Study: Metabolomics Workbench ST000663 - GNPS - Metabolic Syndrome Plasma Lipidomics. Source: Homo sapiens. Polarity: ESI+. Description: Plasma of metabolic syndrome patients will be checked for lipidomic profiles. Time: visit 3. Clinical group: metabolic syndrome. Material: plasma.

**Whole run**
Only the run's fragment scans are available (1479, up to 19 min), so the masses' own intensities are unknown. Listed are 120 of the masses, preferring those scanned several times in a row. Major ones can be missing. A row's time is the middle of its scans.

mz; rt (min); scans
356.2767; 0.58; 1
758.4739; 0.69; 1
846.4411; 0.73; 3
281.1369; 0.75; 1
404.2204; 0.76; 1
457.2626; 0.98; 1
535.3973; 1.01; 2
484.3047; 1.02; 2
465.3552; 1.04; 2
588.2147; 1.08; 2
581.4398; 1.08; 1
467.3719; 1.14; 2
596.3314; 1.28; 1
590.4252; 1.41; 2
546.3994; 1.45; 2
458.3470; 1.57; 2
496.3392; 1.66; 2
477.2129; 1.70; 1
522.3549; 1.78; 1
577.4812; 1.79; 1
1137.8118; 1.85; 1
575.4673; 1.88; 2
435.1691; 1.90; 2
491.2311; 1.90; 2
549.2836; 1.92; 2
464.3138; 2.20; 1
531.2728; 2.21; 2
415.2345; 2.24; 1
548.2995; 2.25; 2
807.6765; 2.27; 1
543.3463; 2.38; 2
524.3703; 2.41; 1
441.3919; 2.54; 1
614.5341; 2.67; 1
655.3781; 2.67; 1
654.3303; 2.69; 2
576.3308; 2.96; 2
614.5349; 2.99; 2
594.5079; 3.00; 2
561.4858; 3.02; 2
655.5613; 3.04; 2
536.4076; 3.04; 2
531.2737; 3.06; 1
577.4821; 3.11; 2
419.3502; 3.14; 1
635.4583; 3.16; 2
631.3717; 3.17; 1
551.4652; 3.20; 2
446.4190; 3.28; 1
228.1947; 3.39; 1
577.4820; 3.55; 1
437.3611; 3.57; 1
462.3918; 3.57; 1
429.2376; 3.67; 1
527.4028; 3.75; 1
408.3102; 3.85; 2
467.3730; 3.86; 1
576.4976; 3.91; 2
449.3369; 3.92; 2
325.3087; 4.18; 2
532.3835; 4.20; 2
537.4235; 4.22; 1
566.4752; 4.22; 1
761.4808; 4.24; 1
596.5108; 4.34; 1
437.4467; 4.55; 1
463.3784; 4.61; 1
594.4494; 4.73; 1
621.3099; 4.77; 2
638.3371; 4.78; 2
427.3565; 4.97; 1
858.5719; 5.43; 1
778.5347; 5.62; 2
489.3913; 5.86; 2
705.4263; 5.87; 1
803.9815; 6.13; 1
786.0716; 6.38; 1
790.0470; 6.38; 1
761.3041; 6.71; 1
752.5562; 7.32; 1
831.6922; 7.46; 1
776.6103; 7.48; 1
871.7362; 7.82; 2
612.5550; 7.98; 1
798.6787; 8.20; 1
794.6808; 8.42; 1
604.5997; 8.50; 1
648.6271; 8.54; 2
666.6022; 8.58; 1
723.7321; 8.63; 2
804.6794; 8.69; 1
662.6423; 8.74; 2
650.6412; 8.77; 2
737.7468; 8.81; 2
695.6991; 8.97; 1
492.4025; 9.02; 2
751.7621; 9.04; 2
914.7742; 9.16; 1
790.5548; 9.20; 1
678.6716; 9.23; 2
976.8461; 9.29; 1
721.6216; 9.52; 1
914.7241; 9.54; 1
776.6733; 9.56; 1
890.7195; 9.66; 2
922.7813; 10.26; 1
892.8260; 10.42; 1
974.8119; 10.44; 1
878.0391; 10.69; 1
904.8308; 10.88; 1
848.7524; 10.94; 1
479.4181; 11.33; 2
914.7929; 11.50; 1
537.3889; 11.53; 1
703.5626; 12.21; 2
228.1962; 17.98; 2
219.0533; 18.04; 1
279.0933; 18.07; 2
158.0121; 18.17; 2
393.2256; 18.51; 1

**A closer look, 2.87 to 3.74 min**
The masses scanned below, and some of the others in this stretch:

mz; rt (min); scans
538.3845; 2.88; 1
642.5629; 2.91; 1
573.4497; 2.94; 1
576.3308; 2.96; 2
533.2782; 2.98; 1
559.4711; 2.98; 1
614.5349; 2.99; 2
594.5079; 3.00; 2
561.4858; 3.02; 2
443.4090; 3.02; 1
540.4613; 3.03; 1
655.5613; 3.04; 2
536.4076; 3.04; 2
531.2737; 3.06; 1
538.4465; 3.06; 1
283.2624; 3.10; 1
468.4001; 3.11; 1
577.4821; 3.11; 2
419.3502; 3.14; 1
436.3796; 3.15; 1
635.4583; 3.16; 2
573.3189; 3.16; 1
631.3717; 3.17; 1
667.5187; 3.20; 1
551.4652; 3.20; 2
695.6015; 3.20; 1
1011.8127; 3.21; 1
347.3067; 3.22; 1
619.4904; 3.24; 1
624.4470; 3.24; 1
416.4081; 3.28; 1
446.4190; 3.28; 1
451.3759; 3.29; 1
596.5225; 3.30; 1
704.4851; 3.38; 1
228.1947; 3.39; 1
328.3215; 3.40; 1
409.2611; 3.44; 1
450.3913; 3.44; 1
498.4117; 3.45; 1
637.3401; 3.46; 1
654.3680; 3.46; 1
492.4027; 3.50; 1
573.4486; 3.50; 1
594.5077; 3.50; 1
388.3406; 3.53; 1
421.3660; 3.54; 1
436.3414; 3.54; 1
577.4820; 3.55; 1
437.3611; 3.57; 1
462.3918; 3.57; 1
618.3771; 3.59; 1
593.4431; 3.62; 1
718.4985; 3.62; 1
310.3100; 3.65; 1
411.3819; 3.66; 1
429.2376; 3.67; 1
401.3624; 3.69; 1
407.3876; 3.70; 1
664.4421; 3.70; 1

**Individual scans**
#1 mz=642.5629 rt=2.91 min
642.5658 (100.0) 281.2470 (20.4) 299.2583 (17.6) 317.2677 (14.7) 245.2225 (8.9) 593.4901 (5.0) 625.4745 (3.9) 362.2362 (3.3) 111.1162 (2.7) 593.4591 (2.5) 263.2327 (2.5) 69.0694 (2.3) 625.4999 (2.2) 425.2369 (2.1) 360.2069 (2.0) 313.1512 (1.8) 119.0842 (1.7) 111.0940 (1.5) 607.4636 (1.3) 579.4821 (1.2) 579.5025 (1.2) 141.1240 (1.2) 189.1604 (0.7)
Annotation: Low-mass fragments fit 111.1162 C8H15+, 69.0694 C5H9+. Formula: undetermined. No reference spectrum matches.

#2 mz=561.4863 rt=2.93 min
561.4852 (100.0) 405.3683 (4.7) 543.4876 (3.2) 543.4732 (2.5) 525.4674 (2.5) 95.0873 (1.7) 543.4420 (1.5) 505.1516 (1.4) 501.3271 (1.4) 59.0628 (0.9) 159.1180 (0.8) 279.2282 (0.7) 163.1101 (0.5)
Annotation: Ion formula probably C36H65O4+.

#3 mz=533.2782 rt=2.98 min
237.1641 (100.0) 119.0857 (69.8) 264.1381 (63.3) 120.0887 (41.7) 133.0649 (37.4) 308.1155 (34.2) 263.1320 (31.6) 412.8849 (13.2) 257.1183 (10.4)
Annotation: Low-mass fragments fit 119.0857 C9H11+. Ranked ion formulas (unconfirmed): C35H37N2O3+, score 0.08. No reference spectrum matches.

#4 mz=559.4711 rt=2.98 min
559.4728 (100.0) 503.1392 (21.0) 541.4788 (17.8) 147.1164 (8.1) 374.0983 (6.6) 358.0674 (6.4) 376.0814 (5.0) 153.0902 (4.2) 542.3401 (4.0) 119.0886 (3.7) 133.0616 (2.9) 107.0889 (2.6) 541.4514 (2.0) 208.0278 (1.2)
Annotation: Ion formula probably C36H63O4+. Another ion of the same compound would help confirm this.

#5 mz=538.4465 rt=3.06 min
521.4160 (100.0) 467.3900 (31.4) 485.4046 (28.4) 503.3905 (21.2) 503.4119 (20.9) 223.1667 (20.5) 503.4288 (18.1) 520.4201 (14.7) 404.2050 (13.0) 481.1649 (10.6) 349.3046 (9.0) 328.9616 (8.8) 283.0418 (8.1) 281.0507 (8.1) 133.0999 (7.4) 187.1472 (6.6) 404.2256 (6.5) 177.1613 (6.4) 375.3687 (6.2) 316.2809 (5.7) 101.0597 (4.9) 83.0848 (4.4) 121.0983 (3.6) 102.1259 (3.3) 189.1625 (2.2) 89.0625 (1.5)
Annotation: Ion formula probably C32H60NO5+.
Annotated peaks: 83.0848 = C6H11+; 101.0597 = C5H9O2+; 187.1472 = C14H19+; 467.3900 = C32H51O2+; 503.4119 = C32H55O4+ (loss of H2O + NH3); 521.4160 = C32H57O5+ (loss of NH3)

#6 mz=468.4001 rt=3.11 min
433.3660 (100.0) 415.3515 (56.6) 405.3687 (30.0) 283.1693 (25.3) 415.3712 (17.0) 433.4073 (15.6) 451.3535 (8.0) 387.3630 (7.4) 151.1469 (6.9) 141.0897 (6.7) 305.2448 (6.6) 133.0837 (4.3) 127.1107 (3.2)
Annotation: Ion formula probably C28H54NO4+. A better scan would help confirm this.

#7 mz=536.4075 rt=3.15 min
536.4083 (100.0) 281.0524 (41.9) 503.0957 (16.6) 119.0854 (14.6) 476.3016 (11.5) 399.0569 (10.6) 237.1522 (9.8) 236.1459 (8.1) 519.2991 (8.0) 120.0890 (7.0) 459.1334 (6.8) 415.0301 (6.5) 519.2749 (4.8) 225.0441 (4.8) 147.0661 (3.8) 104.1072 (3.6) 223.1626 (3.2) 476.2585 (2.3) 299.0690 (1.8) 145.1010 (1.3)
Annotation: Ion formula probably C28H59NO6P+. A better scan would help confirm this.

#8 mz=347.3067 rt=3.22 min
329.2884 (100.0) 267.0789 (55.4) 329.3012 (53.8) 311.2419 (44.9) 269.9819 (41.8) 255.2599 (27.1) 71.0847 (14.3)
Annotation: Ion formula probably C22H39N2O+. A better scan would help confirm this.

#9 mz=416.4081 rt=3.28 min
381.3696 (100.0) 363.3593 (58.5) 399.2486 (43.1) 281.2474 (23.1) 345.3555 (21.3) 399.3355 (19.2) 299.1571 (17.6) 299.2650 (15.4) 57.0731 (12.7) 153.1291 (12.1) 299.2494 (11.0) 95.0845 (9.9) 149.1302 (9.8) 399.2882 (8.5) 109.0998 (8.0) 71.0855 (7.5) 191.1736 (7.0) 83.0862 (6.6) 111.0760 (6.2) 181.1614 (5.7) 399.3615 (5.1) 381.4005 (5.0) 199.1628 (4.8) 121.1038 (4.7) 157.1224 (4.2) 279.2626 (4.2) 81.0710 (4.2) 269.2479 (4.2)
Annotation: C25H54NO3+; most likely C25H50O3 as [M+NH4]+. No structure assigned.

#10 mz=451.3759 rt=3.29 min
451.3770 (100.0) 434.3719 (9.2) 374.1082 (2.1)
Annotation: C26H52NaO4+; most likely C26H52O4 as [M+Na]+. No structure assigned. Another ion of the same compound would help confirm this.

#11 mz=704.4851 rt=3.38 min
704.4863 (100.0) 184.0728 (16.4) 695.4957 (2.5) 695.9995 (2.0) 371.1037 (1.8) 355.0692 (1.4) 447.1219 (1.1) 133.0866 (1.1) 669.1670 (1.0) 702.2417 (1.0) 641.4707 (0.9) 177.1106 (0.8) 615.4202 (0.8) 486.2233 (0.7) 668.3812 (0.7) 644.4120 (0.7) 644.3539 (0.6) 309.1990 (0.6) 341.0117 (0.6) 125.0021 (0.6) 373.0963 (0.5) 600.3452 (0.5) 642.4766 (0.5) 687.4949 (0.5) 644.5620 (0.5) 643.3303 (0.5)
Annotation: Ion formula probably C37H71NO9P+.
Annotated peaks: 184.0728 = C5H15NO4P+; 615.4202 = C37H60O5P+; 704.4863 = C37H71NO9P+ precursor

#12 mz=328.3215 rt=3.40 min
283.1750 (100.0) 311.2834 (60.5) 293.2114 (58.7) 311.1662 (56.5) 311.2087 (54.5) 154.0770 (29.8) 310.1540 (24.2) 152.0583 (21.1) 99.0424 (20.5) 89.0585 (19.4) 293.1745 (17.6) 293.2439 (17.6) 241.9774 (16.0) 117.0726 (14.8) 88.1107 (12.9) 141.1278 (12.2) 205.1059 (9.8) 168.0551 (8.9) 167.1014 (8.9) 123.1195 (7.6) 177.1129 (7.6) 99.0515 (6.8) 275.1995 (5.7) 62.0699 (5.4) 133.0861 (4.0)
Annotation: Ion formula probably C20H42NO2+. A better scan would help confirm this.

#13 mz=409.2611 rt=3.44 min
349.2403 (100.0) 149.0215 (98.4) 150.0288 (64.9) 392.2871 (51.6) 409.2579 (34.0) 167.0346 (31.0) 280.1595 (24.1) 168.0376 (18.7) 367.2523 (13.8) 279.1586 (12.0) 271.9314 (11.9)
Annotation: Losses from the precursor: C2H2O to 367.2523, C2H4O2 to 349.2403. Formula: undetermined. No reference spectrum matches.

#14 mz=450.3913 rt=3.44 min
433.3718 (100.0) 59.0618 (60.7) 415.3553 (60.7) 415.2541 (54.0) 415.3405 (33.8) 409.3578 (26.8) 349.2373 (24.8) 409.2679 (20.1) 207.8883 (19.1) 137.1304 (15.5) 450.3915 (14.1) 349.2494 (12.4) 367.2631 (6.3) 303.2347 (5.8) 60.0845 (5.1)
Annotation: Ion formula probably C28H52NO3+. A better scan would help confirm this.

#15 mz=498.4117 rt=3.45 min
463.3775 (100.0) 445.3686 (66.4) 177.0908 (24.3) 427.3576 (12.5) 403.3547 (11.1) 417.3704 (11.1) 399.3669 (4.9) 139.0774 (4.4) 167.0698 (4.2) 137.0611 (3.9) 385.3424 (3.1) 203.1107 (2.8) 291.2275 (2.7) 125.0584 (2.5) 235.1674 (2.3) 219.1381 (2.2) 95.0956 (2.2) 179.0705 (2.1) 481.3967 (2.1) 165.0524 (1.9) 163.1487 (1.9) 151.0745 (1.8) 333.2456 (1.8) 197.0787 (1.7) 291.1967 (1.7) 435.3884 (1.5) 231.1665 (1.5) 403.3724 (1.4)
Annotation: C29H56NO5+; most likely C29H52O5 as [M+NH4]+. No structure assigned.
Annotated peaks: 167.0698 = C9H11O3+; 177.0908 = C11H13O2+; 403.3547 = C27H47O2+; 417.3704 = C28H49O2+; 427.3576 = C29H47O2+; 445.3686 = C29H49O3+ (loss of 2 H2O + NH3); 463.3775 = C29H51O4+ (loss of H2O + NH3)

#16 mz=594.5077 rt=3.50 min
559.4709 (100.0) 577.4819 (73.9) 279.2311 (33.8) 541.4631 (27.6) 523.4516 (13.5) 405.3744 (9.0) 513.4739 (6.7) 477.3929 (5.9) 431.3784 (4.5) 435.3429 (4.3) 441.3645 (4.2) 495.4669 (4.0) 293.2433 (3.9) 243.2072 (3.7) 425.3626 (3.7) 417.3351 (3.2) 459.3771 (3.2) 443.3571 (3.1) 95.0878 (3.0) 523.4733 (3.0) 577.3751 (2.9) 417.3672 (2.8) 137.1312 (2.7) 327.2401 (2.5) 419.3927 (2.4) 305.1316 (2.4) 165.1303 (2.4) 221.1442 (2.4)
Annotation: C36H68NO5+; most likely C36H64O5 as [M+NH4]+. No structure assigned.
Annotated peaks: 279.2311 = C18H31O2+; 405.3744 = C27H49O2+; 477.3929 = C30H53O4+; 523.4516 = C36H59O2+; 541.4631 = C36H61O3+ (loss of 2 H2O + NH3); 559.4709 = C36H63O4+ (loss of H2O + NH3); 577.4819 = C36H65O5+ (loss of NH3)

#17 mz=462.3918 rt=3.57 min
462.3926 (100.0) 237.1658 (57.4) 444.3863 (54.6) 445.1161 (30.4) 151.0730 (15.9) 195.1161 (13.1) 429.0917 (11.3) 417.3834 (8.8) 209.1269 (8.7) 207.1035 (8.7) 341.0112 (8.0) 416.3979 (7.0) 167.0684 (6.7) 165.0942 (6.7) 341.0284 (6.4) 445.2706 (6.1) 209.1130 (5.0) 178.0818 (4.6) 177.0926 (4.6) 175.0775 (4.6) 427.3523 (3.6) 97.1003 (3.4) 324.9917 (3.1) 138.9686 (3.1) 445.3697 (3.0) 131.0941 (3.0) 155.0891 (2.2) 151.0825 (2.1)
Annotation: Ion formula probably C29H52NO3+. A better scan would help confirm this.

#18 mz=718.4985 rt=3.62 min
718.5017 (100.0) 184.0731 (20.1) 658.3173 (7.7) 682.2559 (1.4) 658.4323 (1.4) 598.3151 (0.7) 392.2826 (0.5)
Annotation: Ion formula probably C38H73NO9P+. Class: Glycerophospholipids.
Annotated peaks: 184.0731 = C5H15NO4P+; 718.5017 = C38H73NO9P+ precursor

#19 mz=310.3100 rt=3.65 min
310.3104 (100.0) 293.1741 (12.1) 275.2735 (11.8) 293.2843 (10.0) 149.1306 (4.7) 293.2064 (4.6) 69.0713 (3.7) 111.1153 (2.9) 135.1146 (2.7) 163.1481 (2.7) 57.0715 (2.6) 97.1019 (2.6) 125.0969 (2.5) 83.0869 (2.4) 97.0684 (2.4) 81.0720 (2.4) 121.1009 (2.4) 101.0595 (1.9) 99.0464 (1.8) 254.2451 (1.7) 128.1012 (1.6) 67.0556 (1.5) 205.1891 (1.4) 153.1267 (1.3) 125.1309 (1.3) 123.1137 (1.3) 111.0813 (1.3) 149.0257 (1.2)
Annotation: Ion formula probably C20H40NO+. A better scan would help confirm this.

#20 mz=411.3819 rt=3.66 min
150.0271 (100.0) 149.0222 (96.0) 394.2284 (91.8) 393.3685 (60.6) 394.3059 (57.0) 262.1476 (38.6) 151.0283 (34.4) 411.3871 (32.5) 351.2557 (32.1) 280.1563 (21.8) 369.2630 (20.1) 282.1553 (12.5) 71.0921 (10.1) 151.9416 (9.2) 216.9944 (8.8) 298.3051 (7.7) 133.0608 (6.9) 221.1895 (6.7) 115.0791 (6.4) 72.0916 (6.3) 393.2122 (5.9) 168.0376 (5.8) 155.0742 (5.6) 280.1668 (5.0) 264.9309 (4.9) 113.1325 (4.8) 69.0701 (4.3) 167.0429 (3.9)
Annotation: Ion formula probably C26H51O3+.

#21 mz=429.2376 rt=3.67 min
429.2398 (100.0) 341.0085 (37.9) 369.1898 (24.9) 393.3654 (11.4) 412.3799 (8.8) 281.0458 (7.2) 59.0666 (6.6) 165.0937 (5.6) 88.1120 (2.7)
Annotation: Ion formula probably C24H38KO4+. Another ion of the same compound would help confirm this.

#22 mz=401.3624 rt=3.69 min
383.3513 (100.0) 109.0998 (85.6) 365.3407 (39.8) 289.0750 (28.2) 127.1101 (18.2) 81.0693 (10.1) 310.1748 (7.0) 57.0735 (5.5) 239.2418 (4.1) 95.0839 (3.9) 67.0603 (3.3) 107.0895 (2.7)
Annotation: Losses from the precursor: H2O to 383.3513, 2 H2O to 365.3407. Low-mass fragments fit 81.0693 C6H9+. Formula: undetermined. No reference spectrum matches.

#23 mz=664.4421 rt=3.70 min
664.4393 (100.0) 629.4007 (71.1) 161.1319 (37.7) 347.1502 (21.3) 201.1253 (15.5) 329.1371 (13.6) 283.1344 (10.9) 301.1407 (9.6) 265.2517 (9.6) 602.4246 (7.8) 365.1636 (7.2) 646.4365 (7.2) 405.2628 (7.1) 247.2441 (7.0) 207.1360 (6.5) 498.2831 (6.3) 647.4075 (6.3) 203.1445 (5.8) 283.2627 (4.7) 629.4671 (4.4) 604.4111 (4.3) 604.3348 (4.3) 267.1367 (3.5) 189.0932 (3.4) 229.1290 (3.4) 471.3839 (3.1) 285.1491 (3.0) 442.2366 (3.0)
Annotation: Ion formula probably C37H62NO9+.
Annotated peaks: 161.1319 = C12H17+; 265.2517 = C18H33O+; 267.1367 = C18H19O2+; 283.1344 = C18H19O3+; 283.2627 = C18H35O2+; 285.1491 = C18H21O3+; 329.1371 = C19H21O5+; 347.1502 = C19H23O6+; 365.1636 = C22H23NO4+•; 405.2628 = C24H37O5+; 471.3839 = C31H51O3+; 629.4007 = C37H57O8+ (loss of H2O + NH3); 664.4393 = C37H62NO9+ precursor

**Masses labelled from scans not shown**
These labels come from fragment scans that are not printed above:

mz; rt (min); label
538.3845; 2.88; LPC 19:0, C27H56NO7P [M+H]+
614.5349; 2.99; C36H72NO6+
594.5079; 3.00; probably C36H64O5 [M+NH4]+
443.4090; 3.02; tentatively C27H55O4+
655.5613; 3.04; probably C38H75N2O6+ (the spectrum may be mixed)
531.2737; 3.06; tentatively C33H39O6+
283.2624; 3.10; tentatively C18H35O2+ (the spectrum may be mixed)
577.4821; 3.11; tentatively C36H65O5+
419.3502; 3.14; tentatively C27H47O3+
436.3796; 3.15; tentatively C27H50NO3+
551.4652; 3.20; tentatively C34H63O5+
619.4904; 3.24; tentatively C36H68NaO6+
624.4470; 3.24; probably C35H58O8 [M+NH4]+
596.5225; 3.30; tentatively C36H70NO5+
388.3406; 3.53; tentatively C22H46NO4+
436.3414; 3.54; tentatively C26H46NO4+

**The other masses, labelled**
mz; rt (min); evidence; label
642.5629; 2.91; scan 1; unassigned
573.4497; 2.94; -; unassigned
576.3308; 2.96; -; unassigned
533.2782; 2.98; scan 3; unassigned
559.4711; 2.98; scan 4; tentatively C36H63O4+
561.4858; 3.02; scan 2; tentatively C36H65O4+
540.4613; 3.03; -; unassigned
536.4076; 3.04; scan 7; tentatively C28H59NO6P+
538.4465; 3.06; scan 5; tentatively C32H60NO5+
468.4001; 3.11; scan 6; tentatively C28H54NO4+
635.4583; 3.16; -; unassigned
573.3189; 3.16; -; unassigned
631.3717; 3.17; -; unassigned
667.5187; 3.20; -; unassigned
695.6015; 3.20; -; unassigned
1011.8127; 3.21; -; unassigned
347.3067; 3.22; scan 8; tentatively C22H39N2O+
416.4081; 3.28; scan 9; probably C25H50O3 [M+NH4]+
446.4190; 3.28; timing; probably [M+NH4]+ of the molecule that gives 451.3759 (C26H52O4)
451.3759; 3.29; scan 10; probably C26H52O4 [M+Na]+
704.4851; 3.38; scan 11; tentatively C37H71NO9P+
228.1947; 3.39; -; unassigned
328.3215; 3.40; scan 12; tentatively C20H42NO2+
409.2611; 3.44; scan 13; unassigned
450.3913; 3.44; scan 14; tentatively C28H52NO3+
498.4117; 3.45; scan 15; probably C29H52O5 [M+NH4]+
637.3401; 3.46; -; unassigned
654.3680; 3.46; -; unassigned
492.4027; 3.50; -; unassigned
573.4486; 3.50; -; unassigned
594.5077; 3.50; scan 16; probably C36H64O5 [M+NH4]+
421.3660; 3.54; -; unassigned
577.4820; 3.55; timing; probably [M+H]+ of the molecule that gives 594.5077 (C36H64O5)
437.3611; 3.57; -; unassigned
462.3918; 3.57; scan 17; tentatively C29H52NO3+
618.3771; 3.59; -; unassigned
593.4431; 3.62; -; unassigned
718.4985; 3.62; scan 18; tentatively C38H73NO9P+
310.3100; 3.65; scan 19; tentatively C20H40NO+
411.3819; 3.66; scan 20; tentatively C26H51O3+
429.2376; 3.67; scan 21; tentatively C24H38KO4+
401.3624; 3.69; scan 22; unassigned
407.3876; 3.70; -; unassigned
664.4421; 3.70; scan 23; tentatively C37H62NO9+

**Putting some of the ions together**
- At 3.29 min, 2 masses probably come from one molecule, C26H52O4: 451.3759 [M+Na]+ and 446.4190 [M+NH4]+.
- At 3.50 min, 2 masses probably come from one molecule, C36H64O5: 594.5077 [M+NH4]+ and 577.4820 [M+H]+.